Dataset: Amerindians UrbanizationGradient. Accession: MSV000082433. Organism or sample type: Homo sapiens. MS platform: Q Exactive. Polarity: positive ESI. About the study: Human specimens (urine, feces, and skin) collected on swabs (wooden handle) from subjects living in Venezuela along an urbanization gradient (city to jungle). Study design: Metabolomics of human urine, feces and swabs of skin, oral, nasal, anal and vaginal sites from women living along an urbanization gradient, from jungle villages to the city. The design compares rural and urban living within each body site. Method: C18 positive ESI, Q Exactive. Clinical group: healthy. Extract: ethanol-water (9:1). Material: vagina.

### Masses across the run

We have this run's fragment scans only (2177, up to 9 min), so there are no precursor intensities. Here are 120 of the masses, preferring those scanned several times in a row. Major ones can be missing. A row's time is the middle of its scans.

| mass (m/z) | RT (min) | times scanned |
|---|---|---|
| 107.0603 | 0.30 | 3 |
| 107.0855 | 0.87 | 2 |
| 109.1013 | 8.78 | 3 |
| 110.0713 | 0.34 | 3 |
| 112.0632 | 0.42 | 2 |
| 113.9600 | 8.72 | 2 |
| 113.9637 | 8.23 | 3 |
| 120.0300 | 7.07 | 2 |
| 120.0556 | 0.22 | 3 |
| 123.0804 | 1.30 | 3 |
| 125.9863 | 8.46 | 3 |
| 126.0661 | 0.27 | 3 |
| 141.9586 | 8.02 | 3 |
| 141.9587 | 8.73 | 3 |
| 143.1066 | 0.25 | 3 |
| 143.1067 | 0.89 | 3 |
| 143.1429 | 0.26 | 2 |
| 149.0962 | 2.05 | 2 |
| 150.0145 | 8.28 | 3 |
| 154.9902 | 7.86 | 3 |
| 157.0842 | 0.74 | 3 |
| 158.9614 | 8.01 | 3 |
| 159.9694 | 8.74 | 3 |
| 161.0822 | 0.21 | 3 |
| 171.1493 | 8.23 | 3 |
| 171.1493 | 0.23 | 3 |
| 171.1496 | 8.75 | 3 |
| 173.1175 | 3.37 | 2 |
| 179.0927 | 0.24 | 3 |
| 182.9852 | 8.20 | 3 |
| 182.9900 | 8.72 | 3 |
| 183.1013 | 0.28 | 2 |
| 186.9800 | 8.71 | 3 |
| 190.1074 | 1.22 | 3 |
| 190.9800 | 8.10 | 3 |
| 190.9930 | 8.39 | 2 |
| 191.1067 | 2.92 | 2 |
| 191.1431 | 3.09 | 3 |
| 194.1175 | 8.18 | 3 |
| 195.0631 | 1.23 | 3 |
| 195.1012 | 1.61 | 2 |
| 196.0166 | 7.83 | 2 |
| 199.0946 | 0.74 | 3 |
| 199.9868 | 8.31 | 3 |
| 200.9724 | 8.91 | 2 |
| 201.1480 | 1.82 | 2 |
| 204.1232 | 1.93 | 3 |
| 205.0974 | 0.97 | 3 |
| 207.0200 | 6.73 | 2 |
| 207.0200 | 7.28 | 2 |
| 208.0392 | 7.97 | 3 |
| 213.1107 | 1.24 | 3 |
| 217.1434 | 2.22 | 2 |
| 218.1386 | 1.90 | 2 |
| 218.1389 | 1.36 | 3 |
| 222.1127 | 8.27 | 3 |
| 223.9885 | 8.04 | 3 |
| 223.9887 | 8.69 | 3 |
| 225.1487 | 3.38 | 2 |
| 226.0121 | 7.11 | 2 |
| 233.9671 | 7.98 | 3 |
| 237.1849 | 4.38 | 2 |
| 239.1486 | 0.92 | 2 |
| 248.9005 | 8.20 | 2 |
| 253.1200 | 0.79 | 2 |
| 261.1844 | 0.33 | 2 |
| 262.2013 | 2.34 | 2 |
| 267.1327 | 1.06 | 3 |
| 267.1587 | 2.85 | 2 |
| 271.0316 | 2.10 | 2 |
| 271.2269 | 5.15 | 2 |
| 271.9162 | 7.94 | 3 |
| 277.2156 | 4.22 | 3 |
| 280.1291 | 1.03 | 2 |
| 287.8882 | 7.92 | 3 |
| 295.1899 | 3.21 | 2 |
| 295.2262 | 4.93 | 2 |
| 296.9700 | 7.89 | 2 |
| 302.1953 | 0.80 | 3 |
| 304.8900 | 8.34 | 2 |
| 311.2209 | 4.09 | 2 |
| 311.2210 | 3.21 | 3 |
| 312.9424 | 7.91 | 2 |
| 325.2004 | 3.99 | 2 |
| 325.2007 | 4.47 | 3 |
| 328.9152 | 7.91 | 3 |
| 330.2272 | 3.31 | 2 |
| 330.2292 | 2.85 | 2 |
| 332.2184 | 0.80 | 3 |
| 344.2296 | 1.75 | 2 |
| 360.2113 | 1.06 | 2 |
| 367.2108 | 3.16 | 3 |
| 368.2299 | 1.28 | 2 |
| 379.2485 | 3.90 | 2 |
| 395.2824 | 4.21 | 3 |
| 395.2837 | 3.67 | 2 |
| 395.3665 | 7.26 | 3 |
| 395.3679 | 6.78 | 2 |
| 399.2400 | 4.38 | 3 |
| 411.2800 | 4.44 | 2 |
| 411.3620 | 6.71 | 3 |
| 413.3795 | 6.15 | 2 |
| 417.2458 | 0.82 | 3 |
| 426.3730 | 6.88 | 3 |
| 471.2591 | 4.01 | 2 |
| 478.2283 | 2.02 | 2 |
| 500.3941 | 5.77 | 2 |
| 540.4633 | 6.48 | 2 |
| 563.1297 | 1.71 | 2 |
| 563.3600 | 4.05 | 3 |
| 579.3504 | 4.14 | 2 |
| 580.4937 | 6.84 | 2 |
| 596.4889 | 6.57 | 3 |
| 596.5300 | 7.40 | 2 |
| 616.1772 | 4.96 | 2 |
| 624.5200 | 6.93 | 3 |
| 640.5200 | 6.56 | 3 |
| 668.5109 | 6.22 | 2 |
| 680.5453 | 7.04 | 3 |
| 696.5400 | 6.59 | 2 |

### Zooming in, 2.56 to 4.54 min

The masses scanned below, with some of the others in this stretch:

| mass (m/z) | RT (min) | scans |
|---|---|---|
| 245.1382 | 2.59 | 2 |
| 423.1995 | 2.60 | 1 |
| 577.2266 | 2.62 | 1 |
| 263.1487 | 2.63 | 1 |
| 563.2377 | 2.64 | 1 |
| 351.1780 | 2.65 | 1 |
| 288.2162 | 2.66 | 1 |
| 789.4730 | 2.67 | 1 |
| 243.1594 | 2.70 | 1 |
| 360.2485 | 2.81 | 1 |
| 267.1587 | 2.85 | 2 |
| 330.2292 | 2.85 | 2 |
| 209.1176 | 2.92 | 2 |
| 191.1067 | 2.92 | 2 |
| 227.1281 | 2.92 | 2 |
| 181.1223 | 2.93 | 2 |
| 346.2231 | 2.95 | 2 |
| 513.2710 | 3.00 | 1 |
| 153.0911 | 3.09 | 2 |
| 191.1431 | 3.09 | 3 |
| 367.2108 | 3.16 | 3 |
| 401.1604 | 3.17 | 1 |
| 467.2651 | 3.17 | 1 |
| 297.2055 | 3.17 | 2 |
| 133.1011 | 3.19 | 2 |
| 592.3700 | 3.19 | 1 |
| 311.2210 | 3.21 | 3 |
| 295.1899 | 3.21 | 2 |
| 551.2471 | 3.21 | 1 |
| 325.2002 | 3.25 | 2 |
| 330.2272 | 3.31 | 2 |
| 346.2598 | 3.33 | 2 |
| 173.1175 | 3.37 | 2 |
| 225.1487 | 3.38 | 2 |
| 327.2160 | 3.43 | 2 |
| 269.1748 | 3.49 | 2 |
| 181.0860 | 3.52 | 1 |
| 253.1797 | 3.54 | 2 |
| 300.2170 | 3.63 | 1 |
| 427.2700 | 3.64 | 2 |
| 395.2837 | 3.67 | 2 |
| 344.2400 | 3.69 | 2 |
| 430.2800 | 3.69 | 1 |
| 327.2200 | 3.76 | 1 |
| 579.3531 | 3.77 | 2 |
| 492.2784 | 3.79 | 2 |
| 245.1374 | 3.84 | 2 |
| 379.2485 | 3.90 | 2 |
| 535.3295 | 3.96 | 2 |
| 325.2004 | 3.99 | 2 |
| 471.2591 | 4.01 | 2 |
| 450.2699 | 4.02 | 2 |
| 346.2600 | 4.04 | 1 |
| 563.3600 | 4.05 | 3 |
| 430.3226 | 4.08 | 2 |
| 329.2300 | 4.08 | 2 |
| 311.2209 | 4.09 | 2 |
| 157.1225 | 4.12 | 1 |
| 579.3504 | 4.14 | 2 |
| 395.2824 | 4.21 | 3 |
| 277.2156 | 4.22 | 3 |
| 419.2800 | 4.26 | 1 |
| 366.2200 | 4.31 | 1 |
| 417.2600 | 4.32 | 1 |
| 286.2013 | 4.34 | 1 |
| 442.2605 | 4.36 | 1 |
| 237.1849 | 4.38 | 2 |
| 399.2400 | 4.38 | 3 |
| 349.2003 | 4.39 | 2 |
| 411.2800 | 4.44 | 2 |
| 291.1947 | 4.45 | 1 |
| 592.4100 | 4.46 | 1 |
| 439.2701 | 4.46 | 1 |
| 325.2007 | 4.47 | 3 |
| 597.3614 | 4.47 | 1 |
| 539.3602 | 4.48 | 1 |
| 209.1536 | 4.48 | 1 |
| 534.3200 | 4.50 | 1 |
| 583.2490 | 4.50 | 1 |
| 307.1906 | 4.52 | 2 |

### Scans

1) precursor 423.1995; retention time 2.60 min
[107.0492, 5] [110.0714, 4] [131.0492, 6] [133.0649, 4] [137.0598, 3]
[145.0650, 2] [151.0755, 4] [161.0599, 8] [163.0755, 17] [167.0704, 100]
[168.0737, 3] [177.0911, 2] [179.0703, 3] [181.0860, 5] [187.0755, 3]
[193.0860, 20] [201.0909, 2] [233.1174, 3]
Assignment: [M+H]+ of C22H30O8; best candidate, uncertain: 5,5'-Dimethoxysecoisolariciresinol, COc1cc(CC(CO)C(CO)Cc2cc(OC)c(O)c(OC)c2)cc(OC)c1O. Confidence 0.56.
Peak formulas, by exact mass:
  193.0860 = C11H13O3+
  181.0860 = C10H13O3+
  167.0704 = C9H11O3+
  163.0755 = C10H11O2+
  161.0599 = C10H9O2+
  131.0492 = C9H7O+
  107.0492 = C7H7O+
Structure candidates for C22H30O8 [M+H]+, most likely first:
  5,5'-Dimethoxysecoisolariciresinol, COc1cc(CC(CO)C(CO)Cc2cc(OC)c(O)c(OC)c2)cc(OC)c1O: 0.56
  COc1cc(CC(O)C(O)CC(O)CCc2cc(OC)c(O)c(OC)c2)ccc1O: 0.04
  not listed: 0.40

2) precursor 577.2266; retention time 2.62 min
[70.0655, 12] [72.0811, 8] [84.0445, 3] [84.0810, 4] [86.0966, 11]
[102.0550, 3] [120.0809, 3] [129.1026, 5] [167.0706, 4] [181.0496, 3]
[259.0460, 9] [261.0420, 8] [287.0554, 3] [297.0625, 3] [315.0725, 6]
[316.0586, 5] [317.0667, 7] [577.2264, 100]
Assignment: Small ions: 129.1026 C6H13N2O+, 120.0809 C8H10N+, 102.0550 C4H8NO2+, 86.0966 C5H12N+, 84.0810 C5H10N+, 84.0445 C4H6NO+, 72.0811 C4H10N+, 70.0655 C4H8N+. Often a marker: 120.0809 (phenylalanine immonium), 86.0966 (leucine or isoleucine immonium), 84.0810 (lysine or pipecolate immonium); isomers are possible.

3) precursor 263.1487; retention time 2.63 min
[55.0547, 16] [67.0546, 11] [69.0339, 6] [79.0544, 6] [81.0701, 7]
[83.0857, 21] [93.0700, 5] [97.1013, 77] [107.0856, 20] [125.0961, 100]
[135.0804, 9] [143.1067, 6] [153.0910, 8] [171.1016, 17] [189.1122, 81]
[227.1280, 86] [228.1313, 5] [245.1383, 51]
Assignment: Likely the lipid MG 9:1;O2 (C12H22O6, [M+H]+). Confidence 0.78.
Peak formulas, by exact mass:
  245.1383 = C12H21O5+ (H2O lost)
  227.1280 = C12H19O4+ (2 H2O lost)
  189.1122 = C9H17O4+ (C3H6O2 lost)
  171.1016 = C9H15O3+ (C3H8O3 lost)
  153.0910 = C9H13O2+
  143.1067 = C8H15O2+ (C4H8O4 lost)
  135.0804 = C9H11O+
  107.0856 = C8H11+
  97.1013 = C7H13+ (C5H10O6 lost)
  93.0700 = C7H9+
  83.0857 = C6H11+ (C6H12O6 lost)
  81.0701 = C6H9+ (C6H14O6 lost)
  79.0544 = C6H7+
  69.0339 = C4H5O+ (C8H18O5 lost)
  67.0546 = C5H7+ (C7H16O6 lost)
  55.0547 = C4H7+

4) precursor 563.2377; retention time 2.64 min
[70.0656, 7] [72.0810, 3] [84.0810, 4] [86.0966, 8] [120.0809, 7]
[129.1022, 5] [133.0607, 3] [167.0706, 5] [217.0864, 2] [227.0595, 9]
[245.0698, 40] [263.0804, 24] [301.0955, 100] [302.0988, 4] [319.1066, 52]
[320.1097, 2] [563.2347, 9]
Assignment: Small ions: 120.0809 C8H10N+, 86.0966 C5H12N+, 70.0656 C4H8N+.

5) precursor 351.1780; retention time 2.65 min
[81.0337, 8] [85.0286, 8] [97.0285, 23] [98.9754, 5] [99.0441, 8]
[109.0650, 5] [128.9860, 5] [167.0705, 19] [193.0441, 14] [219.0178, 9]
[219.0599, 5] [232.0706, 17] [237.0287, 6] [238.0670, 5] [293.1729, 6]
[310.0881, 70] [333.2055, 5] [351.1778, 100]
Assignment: Likely formula C17H28O6 ([M+Na]+, ion C17H28NaO6+).

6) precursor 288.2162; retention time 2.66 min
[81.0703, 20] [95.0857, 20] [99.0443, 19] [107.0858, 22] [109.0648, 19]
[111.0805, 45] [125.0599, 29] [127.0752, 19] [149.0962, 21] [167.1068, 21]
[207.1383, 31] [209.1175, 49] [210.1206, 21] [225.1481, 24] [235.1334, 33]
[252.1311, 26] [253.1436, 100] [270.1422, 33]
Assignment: Ion formula probably C15H30NO4+. A better scan would help confirm this. Confidence 0.75.
Peak formulas, by exact mass:
  225.1481 = C13H21O3+
  207.1383 = C13H19O2+
  149.0962 = C10H13O+
  127.0752 = C7H11O2+ (C8H19NO2 lost)
  125.0599 = C7H9O2+
  111.0805 = C7H11O+ (C8H19NO3 lost)
  109.0648 = C7H9O+
  107.0858 = C8H11+
  99.0443 = C5H7O2+ (C10H23NO2 lost)
  95.0857 = C7H11+ (C8H19NO4 lost)
  81.0703 = C6H9+

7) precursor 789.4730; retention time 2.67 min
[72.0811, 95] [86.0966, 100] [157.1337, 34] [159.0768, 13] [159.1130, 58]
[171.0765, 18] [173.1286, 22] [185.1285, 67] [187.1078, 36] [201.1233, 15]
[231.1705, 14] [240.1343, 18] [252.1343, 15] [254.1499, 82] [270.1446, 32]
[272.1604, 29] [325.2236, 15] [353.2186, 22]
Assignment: Tentatively CC(C)CC(N)C(=O)NC(C)C(=O)NC(CO)C(=O)NC(C(=O)NC(CO)C(=O)NC(C(=O)NC(C(=O)NC(CC(C)C)C(=O)O)C(C)C)C(C)O)C(C)C or a related isomer (C35H64N8O12, [M+H]+). Confidence 0.54.
Peak formulas, by exact mass:
  272.1604 = C12H22N3O4+
  270.1446 = C12H20N3O4+
  254.1499 = C12H20N3O3+
  252.1343 = C12H18N3O3+
  240.1343 = C11H18N3O3+
  231.1705 = C11H23N2O3+
  201.1233 = C9H17N2O3+
  187.1078 = C8H15N2O3+
  185.1285 = C9H17N2O2+
  173.1286 = C8H17N2O2+
  171.0765 = C7H11N2O3+
  159.1130 = C7H15N2O2+
  159.0768 = C6H11N2O3+
  157.1337 = C8H17N2O+
  86.0966 = C5H12N+
  72.0811 = C4H10N+

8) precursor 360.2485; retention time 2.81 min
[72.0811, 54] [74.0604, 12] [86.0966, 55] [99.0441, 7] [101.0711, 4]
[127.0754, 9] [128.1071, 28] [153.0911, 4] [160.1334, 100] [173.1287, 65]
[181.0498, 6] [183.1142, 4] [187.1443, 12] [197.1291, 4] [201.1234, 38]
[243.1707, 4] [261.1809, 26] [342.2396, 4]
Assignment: Likely formula C17H33N3O5 ([M+H]+, ion C17H34N3O5+). Confidence 0.95.
Peak formulas, by exact mass:
  261.1809 = C12H25N2O4+ (C5H9NO lost)
  243.1707 = C12H23N2O3+ (C5H11NO2 lost)
  201.1234 = C9H17N2O3+ (C8H17NO2 lost)
  197.1291 = C10H17N2O2+ (C7H17NO3 lost)
  187.1443 = C9H19N2O2+ (C8H15NO3 lost)
  181.0498 = C9H9O4+
  173.1287 = C8H17N2O2+ (C9H17NO3 lost)
  160.1334 = C8H18NO2+
  153.0911 = C9H13O2+
  128.1071 = C7H14NO+
  127.0754 = C7H11O2+
  101.0711 = C4H9N2O+
  99.0441 = C5H7O2+
  86.0966 = C5H12N+
  74.0604 = C3H8NO+
  72.0811 = C4H10N+

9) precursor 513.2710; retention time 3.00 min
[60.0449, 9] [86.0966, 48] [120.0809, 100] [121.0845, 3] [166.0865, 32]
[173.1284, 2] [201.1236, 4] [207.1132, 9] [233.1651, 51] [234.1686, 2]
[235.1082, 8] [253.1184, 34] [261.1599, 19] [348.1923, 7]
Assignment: Likely formula C27H36N4O6 ([M+H]+, ion C27H37N4O6+). Confidence 0.97. Class: Polypeptides.
Peak formulas, by exact mass:
  348.1923 = C18H26N3O4+ (C9H11NO2 lost)
  261.1599 = C15H21N2O2+
  253.1184 = C12H17N2O4+
  235.1082 = C12H15N2O3+
  233.1651 = C14H21N2O+
  207.1132 = C11H15N2O2+
  201.1236 = C9H17N2O3+
  166.0865 = C9H12NO2+
  120.0809 = C8H10N+
  86.0966 = C5H12N+
  60.0449 = C2H6NO+

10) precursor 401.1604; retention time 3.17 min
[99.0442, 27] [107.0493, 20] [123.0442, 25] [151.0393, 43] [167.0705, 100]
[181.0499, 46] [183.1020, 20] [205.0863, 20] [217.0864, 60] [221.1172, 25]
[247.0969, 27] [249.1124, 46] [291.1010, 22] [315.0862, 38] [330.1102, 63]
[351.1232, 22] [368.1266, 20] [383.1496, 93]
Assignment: [M+H-H2O]+ of C22H26O8; best candidate, uncertain: syringaresinol, COc1cc(C2OCC3C(c4cc(OC)c(O)c(OC)c4)OCC23)cc(OC)c1O. Confidence 0.66.
Peak formulas, by exact mass:
  383.1496 = C22H23O6+ (H2O lost)
  368.1266 = C21H20O6+•
  351.1232 = C21H19O5+
  330.1102 = C18H18O6+•
  315.0862 = C17H15O6+ (C5H10O lost)
  291.1010 = C19H15O3+
  249.1124 = C14H17O4+ (C8H8O3 lost)
  247.0969 = C14H15O4+ (C8H10O3 lost)
  221.1172 = C13H17O3+ (C9H8O4 lost)
  217.0864 = C13H13O3+ (C9H12O4 lost)
  205.0863 = C12H13O3+ (C10H12O4 lost)
  183.1020 = C10H15O3+
  181.0499 = C9H9O4+
  167.0705 = C9H11O3+
  151.0393 = C8H7O3+
  123.0442 = C7H7O2+
  107.0493 = C7H7O+
  99.0442 = C5H7O2+
Structure candidates for C22H26O8 [M+H-H2O]+, most likely first:
  syringaresinol, COc1cc(C2OCC3C(c4cc(OC)c(O)c(OC)c4)OCC23)cc(OC)c1O: 0.66
  not listed: 0.34

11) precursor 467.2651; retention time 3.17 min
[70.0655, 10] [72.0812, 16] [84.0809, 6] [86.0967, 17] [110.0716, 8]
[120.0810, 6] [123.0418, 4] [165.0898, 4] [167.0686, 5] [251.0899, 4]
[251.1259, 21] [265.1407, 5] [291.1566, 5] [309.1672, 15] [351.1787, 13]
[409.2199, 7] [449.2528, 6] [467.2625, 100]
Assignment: The ion is C26H35N4O4+. Another ion of the same compound would help confirm this. Confidence 0.93.
Peak formulas, by exact mass:
  467.2625 = C26H35N4O4+ precursor
  449.2528 = C26H33N4O3+ (H2O lost)
  309.1672 = C15H23N3O4+•
  291.1566 = C15H21N3O3+•
  251.1259 = C12H17N3O3+•
  251.0899 = C11H13N3O4+•
  167.0686 = C7H9N3O2+•
  165.0898 = C8H11N3O+•
  120.0810 = C8H10N+
  110.0716 = C5H8N3+
  86.0967 = C5H12N+
  84.0809 = C5H10N+
  72.0812 = C4H10N+
  70.0655 = C4H8N+

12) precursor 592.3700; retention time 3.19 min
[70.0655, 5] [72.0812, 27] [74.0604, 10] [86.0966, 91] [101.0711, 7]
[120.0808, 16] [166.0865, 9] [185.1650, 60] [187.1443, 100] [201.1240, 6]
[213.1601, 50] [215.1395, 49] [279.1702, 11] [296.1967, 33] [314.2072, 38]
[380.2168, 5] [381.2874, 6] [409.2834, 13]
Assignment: Likely formula C30H49N5O7 ([M+H]+, ion C30H50N5O7+). Confidence 0.95.
Peak formulas, by exact mass:
  381.2874 = C20H37N4O3+
  380.2168 = C19H30N3O5+
  314.2072 = C15H28N3O4+
  296.1967 = C15H26N3O3+
  279.1702 = C15H23N2O3+
  215.1395 = C10H19N2O3+
  213.1601 = C11H21N2O2+
  201.1240 = C9H17N2O3+
  187.1443 = C9H19N2O2+
  185.1650 = C10H21N2O+
  166.0865 = C9H12NO2+
  120.0808 = C8H10N+
  101.0711 = C4H9N2O+
  86.0966 = C5H12N+
  74.0604 = C3H8NO+
  72.0812 = C4H10N+
  70.0655 = C4H8N+

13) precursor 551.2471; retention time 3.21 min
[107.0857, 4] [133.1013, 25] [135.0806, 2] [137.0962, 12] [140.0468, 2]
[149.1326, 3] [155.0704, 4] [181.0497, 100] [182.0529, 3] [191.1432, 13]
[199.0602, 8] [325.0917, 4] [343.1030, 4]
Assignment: Likely formula C28H38O11 ([M+H]+, ion C28H39O11+). Confidence 0.97. Class: Tannins.
Peak formulas, by exact mass:
  325.0917 = C15H17O8+
  199.0602 = C9H11O5+
  191.1432 = C13H19O+
  181.0497 = C9H9O4+
  155.0704 = C8H11O3+
  137.0962 = C9H13O+
Structure candidates for C28H38O11 [M+H]+, most likely first:
  COc1cc(C(=O)OCC2OC(OC(C)C=CC3C(C)=CC(=O)CC3(C)C)C(O)C(O)C2O)cc(OC)c1O (in silico): 0.22
  not listed: 0.78

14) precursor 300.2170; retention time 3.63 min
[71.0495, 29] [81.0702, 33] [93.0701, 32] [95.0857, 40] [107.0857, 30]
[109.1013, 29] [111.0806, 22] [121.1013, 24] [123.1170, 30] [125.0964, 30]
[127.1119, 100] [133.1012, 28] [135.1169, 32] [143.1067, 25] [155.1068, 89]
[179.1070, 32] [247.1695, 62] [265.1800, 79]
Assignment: The ion is C16H30NO4+. Confidence 0.98.
Peak formulas, by exact mass:
  265.1800 = C16H25O3+ (H2O + NH3 lost)
  247.1695 = C16H23O2+ (2 H2O + NH3 lost)
  155.1068 = C9H15O2+ (C7H15NO2 lost)
  143.1067 = C8H15O2+ (C8H15NO2 lost)
  127.1119 = C8H15O+ (C8H15NO3 lost)
  123.1170 = C9H15+ (C7H15NO4 lost)
  111.0806 = C7H11O+ (C9H19NO3 lost)
  109.1013 = C8H13+ (C8H17NO4 lost)
  107.0857 = C8H11+ (C8H19NO4 lost)
  95.0857 = C7H11+
  93.0701 = C7H9+
  81.0702 = C6H9+
  71.0495 = C4H7O+

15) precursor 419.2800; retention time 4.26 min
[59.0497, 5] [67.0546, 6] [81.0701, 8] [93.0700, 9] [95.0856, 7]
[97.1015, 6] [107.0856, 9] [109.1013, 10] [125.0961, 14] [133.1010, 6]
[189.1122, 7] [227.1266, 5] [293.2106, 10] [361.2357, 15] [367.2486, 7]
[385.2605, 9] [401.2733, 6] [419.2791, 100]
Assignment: Level 4: C25H39O5+.
Peak formulas, by exact mass:
  419.2791 = C25H39O5+ precursor
  367.2486 = C21H35O5+ (C4H4 lost)
  361.2357 = C22H33O4+ (C3H6O lost)
  293.2106 = C18H29O3+ (C7H10O2 lost)
  189.1122 = C9H17O4+
  109.1013 = C8H13+
  107.0856 = C8H11+
  97.1015 = C7H13+
  95.0856 = C7H11+
  93.0700 = C7H9+
  81.0701 = C6H9+
  67.0546 = C5H7+
  59.0497 = C3H7O+

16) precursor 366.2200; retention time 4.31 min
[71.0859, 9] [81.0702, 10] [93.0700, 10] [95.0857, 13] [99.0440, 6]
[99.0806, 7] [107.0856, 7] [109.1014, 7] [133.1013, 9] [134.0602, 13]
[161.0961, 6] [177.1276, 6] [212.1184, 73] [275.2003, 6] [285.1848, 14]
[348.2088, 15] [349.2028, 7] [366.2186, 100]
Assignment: Ion formula probably C22H28N3O2+. Confidence 0.64.
Peak formulas, by exact mass:
  366.2186 = C22H28N3O2+ precursor
  348.2088 = C22H26N3O+ (H2O lost)
  285.1848 = C19H25O2+ (C3H3N3 lost)
  212.1184 = C13H14N3+ (C9H14O2 lost)
  177.1276 = C12H17O+ (C10H11N3O lost)
  161.0961 = C11H13O+
  134.0602 = C8H8NO+
  109.1014 = C8H13+
  107.0856 = C8H11+
  99.0806 = C6H11O+
  99.0440 = C5H7O2+
  95.0857 = C7H11+
  93.0700 = C7H9+
  81.0702 = C6H9+
  71.0859 = C5H11+

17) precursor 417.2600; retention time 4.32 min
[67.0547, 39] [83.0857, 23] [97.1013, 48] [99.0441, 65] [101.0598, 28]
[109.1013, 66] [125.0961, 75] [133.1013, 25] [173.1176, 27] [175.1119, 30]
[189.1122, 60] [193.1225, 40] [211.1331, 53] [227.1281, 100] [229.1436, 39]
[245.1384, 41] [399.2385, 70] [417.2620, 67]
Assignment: The ion is C23H38NaO5+. Another ion of the same compound would help confirm this. Confidence 0.93.
Peak formulas, by exact mass:
  417.2620 = C23H38NaO5+ precursor
  245.1384 = C12H21O5+ (C11H17Na lost)
  229.1436 = C12H21O4+ (C11H17NaO lost)
  227.1281 = C12H19O4+ (C11H19NaO lost)
  211.1331 = C12H19O3+
  193.1225 = C12H17O2+
  189.1122 = C9H17O4+
  175.1119 = C12H15O+
  173.1176 = C9H17O3+
  109.1013 = C8H13+
  101.0598 = C5H9O2+
  99.0441 = C5H7O2+
  97.1013 = C7H13+
  83.0857 = C6H11+
  67.0547 = C5H7+

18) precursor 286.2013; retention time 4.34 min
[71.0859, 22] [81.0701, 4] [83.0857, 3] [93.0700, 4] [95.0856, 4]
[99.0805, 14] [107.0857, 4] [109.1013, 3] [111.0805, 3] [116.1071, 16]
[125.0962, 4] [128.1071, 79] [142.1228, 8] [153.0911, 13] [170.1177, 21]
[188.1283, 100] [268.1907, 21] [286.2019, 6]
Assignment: The ion is C15H28NO4+. Confidence 1.00.
Peak formulas, by exact mass:
  286.2019 = C15H28NO4+ precursor
  268.1907 = C15H26NO3+ (H2O lost)
  188.1283 = C9H18NO3+ (C6H10O lost)
  170.1177 = C9H16NO2+ (C6H12O2 lost)
  153.0911 = C9H13O2+ (C6H15NO2 lost)
  142.1228 = C8H16NO+ (C7H12O3 lost)
  128.1071 = C7H14NO+ (C8H14O3 lost)
  116.1071 = C6H14NO+ (C9H14O3 lost)
  99.0805 = C6H11O+ (C9H17NO3 lost)
  93.0700 = C7H9+ (C8H19NO4 lost)
  71.0859 = C5H11+

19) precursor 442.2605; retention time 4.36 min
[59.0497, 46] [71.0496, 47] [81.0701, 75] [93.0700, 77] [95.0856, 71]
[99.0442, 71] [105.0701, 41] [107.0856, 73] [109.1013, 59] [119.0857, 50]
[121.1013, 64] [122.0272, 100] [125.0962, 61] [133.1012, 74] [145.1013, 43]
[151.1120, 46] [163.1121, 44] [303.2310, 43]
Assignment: Small ions: 163.1121 C11H15O+, 151.1120 C10H15O+, 145.1013 C11H13+, 119.0857 C9H11+, 109.1013 C8H13+, 107.0856 C8H11+, 105.0701 C8H9+, 95.0856 C7H11+, 93.0700 C7H9+, 81.0701 C6H9+, 71.0496 C4H7O+, 59.0497 C3H7O+. Candidate ion formulas, none certain: C23H40NO5S+, score 0.44.

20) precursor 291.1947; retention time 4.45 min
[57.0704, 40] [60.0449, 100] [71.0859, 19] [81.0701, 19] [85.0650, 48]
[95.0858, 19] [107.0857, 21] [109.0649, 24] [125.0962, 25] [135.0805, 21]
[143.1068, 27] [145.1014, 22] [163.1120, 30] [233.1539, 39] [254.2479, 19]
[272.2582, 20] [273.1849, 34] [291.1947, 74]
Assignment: The ion is C18H27O3+. Confidence 0.99.
Peak formulas, by exact mass:
  291.1947 = C18H27O3+ precursor
  273.1849 = C18H25O2+ (H2O lost)
  233.1539 = C15H21O2+ (C3H6O lost)
  163.1120 = C11H15O+ (C7H12O2 lost)
  145.1014 = C11H13+ (C7H14O3 lost)
  143.1068 = C8H15O2+ (C10H12O lost)
  135.0805 = C9H11O+ (C9H16O2 lost)
  109.0649 = C7H9O+ (C11H18O2 lost)
  107.0857 = C8H11+ (C10H16O3 lost)
  95.0858 = C7H11+ (C11H16O3 lost)
  85.0650 = C5H9O+
  81.0701 = C6H9+
  71.0859 = C5H11+
  57.0704 = C4H9+

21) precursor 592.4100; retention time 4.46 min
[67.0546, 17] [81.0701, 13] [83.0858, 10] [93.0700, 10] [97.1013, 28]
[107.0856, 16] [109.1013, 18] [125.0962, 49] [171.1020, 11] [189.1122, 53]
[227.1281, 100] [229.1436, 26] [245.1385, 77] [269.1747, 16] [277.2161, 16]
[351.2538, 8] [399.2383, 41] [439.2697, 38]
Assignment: Small ions: 171.1020 C9H15O3+, 109.1013 C8H13+, 107.0856 C8H11+, 97.1013 C7H13+, 93.0700 C7H9+, 83.0858 C6H11+, 81.0701 C6H9+, 67.0546 C5H7+.

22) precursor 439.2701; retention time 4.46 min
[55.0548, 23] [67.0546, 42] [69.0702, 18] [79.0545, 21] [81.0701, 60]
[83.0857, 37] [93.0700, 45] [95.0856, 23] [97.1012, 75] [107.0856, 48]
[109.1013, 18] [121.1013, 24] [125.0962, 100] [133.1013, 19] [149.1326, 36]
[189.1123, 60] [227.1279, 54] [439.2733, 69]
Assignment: Small ions: 149.1326 C11H17+, 109.1013 C8H13+, 107.0856 C8H11+, 97.1012 C7H13+, 95.0856 C7H11+, 93.0700 C7H9+, 83.0857 C6H11+, 81.0701 C6H9+, 79.0545 C6H7+, 69.0702 C5H9+, 67.0546 C5H7+, 55.0548 C4H7+. Candidate ion formulas, none certain: C24H39O7+, score 0.47.

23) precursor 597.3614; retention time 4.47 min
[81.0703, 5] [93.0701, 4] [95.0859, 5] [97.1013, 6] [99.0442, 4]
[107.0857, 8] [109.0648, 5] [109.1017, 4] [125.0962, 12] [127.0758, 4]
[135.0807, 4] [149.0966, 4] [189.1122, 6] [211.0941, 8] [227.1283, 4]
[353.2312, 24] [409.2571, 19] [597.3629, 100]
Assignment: [M+H]+ of C33H48N4O6; best candidate, uncertain: Stercobilinogen, CCC1C(=O)NC(Cc2[nH]c(Cc3[nH]c(CC4NC(=O)C(C)C4CC)c(C)c3CCC(=O)O)c(CCC(=O)O)c2C)C1C. A better scan would help confirm this. Confidence 0.53.
Peak formulas, by exact mass:
  597.3629 = C33H49N4O6+ precursor
  211.0941 = C9H13N3O3+•
  189.1122 = C9H17O4+
  149.0966 = C10H13O+
  135.0807 = C9H11O+
  127.0758 = C7H11O2+
  109.1017 = C8H13+
  109.0648 = C7H9O+
  107.0857 = C8H11+
  99.0442 = C5H7O2+
  97.1013 = C7H13+
  95.0859 = C7H11+
  93.0701 = C7H9+
  81.0703 = C6H9+
Structure candidates for C33H48N4O6 [M+H]+, most likely first:
  Stercobilinogen, CCC1C(=O)NC(Cc2[nH]c(Cc3[nH]c(CC4NC(=O)C(C)C4CC)c(C)c3CCC(=O)O)c(CCC(=O)O)c2C)C1C: 0.53
  not listed: 0.47

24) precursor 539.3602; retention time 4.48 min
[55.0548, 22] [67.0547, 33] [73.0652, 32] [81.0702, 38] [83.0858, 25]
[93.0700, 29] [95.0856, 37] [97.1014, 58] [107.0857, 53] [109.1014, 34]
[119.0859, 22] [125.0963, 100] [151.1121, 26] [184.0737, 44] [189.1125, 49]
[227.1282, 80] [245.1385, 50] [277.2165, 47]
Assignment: Small ions: 151.1121 C10H15O+, 119.0859 C9H11+, 109.1014 C8H13+, 107.0857 C8H11+, 97.1014 C7H13+, 95.0856 C7H11+, 93.0700 C7H9+, 83.0858 C6H11+, 81.0702 C6H9+, 73.0652 C4H9O+, 67.0547 C5H7+, 55.0548 C4H7+. Candidate ion formulas, none certain: C30H51O8+, score 0.39. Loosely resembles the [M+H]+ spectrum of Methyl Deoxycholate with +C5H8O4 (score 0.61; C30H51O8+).

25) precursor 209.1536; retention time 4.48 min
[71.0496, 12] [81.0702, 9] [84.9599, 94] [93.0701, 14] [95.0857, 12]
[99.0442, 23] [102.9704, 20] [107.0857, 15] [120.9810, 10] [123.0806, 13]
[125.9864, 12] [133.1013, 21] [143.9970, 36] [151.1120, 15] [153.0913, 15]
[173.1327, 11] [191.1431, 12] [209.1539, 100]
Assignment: Likely formula C13H20O2 ([M+H]+, ion C13H21O2+).

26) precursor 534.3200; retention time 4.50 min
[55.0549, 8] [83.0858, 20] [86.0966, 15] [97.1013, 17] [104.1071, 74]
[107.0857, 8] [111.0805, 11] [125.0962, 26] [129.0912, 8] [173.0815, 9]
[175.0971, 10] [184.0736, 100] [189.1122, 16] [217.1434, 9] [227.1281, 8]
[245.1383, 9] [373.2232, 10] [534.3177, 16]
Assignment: Likely formula C26H48NO8P ([M+H]+, ion C26H49NO8P+). Confidence 0.77. Class: Glycerophospholipids.
Peak formulas, by exact mass:
  534.3177 = C26H49NO8P+ precursor
  245.1383 = C12H21O5+
  227.1281 = C12H19O4+
  217.1434 = C11H21O4+
  189.1122 = C9H17O4+
  184.0736 = C5H15NO4P+
  175.0971 = C8H15O4+
  173.0815 = C8H13O4+
  129.0912 = C7H13O2+
  111.0805 = C7H11O+
  107.0857 = C8H11+
  104.1071 = C5H14NO+
  97.1013 = C7H13+
  86.0966 = C5H12N+
  83.0858 = C6H11+
  55.0549 = C4H7+

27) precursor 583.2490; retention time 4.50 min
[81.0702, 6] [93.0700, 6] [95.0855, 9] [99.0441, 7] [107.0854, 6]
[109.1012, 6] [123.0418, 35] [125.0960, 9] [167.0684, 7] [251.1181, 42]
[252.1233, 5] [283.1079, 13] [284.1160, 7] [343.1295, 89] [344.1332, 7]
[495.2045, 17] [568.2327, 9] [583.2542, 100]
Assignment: Small ions: 109.1012 C8H13+, 107.0854 C8H11+, 95.0855 C7H11+, 93.0700 C7H9+, 81.0702 C6H9+.

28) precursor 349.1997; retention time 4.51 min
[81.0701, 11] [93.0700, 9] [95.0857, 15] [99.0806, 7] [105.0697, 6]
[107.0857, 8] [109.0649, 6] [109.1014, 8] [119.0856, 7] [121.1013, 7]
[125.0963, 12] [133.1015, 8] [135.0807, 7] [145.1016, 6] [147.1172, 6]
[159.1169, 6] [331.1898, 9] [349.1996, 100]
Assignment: Ion formula probably C20H29O5+. Confidence 0.84.
Peak formulas, by exact mass:
  349.1996 = C20H29O5+ precursor
  331.1898 = C20H27O4+ (H2O lost)
  159.1169 = C12H15+ (C8H14O5 lost)
  147.1172 = C11H15+
  145.1016 = C11H13+
  135.0807 = C9H11O+
  119.0856 = C9H11+
  109.1014 = C8H13+
  109.0649 = C7H9O+
  107.0857 = C8H11+
  105.0697 = C8H9+
  99.0806 = C6H11O+
  95.0857 = C7H11+
  93.0700 = C7H9+
  81.0701 = C6H9+

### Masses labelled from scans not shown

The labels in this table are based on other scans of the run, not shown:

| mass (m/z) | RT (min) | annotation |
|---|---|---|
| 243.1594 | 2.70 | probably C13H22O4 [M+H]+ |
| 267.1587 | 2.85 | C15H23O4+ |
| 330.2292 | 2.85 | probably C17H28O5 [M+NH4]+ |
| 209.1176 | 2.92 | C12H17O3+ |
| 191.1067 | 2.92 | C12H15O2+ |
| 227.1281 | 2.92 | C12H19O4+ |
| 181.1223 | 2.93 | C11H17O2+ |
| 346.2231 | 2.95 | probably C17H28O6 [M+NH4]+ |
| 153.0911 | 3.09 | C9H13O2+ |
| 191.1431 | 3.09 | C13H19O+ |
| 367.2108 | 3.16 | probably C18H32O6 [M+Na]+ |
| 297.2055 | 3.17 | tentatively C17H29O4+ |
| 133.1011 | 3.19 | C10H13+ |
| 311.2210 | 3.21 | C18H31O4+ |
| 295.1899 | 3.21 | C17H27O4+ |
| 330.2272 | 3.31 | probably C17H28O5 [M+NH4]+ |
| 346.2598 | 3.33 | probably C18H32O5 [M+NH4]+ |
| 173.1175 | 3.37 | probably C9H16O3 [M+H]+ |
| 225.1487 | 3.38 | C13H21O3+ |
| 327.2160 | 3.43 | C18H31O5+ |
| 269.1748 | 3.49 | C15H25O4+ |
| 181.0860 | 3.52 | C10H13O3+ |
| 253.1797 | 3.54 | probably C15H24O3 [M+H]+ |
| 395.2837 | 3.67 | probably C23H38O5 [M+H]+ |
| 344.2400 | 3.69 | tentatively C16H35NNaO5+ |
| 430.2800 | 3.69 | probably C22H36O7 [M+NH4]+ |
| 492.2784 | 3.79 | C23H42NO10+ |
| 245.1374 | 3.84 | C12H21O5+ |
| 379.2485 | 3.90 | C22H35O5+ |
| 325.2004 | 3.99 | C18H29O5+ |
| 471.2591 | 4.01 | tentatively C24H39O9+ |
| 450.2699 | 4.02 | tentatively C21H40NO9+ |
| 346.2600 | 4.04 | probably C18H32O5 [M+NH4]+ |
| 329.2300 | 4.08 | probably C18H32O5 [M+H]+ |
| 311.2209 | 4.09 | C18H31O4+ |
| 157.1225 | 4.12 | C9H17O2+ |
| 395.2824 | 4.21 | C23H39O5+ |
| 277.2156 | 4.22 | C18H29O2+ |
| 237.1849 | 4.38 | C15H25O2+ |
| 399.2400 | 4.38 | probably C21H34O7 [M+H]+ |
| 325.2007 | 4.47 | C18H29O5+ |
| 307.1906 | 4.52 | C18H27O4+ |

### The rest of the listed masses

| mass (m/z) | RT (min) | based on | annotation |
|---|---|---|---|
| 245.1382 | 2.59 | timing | probably [M+H-H2O]+ of the molecule that gives 263.1487 (likely MG 9:1;O2) |
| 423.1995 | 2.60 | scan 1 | tentatively 5,5'-Dimethoxysecoisolariciresinol, C22H30O8 [M+H]+ |
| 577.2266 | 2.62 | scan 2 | unlabelled |
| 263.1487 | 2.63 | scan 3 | likely MG 9:1;O2, C12H22O6 [M+H]+ |
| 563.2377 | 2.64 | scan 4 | unlabelled |
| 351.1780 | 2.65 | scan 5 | probably C17H28O6 [M+Na]+ |
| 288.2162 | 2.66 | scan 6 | tentatively C15H30NO4+ |
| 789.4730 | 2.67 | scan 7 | tentatively CC(C)CC(N)C(=O)NC(C)C(=O)NC(CO)C(=O)NC(C(=O)NC(CO)C(=O)NC(C(=O)NC(C(=O)NC(CC(C)C)C(=O)O)C(C)C)C(C)O)C(C)C or an isomer, C35H64N8O12 [M+H]+ |
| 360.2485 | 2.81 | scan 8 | probably C17H33N3O5 [M+H]+ |
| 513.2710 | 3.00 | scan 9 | probably C27H36N4O6 [M+H]+ |
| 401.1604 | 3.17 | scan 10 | tentatively syringaresinol, C22H26O8 [M+H-H2O]+ |
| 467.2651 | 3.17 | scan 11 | probably C26H35N4O4+ |
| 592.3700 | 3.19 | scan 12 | probably C30H49N5O7 [M+H]+ |
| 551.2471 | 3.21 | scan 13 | probably C28H38O11 [M+H]+ |
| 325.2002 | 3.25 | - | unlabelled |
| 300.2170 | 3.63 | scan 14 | C16H30NO4+ |
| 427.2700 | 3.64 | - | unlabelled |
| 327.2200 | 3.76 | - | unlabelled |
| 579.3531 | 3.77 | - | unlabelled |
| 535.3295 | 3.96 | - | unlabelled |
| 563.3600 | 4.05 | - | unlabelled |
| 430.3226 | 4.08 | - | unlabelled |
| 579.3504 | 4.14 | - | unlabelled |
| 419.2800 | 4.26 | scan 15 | C25H39O5+ |
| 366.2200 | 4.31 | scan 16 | tentatively C22H28N3O2+ |
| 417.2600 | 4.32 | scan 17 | probably C23H38NaO5+ |
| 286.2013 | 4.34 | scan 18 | C15H28NO4+ |
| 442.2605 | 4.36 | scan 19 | unlabelled |
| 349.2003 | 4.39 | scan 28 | tentatively C20H29O5+ |
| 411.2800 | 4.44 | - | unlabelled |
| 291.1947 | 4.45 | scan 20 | C18H27O3+ |
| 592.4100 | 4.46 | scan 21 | unlabelled |
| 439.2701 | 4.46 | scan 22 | unlabelled |
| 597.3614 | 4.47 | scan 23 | tentatively Stercobilinogen, C33H48N4O6 [M+H]+ |
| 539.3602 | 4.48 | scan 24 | unlabelled |
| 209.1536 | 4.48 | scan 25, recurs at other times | probably C13H20O2 [M+H]+ (perhaps background, or a peak's tail) |
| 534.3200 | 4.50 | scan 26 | probably C26H48NO8P [M+H]+ |
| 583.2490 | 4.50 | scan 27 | unlabelled |

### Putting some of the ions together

- At 2.63 min, 2 masses probably come from one molecule, likely MG 9:1;O2 (C12H22O6): 263.1487 [M+H]+ and 245.1382 [M+H-H2O]+.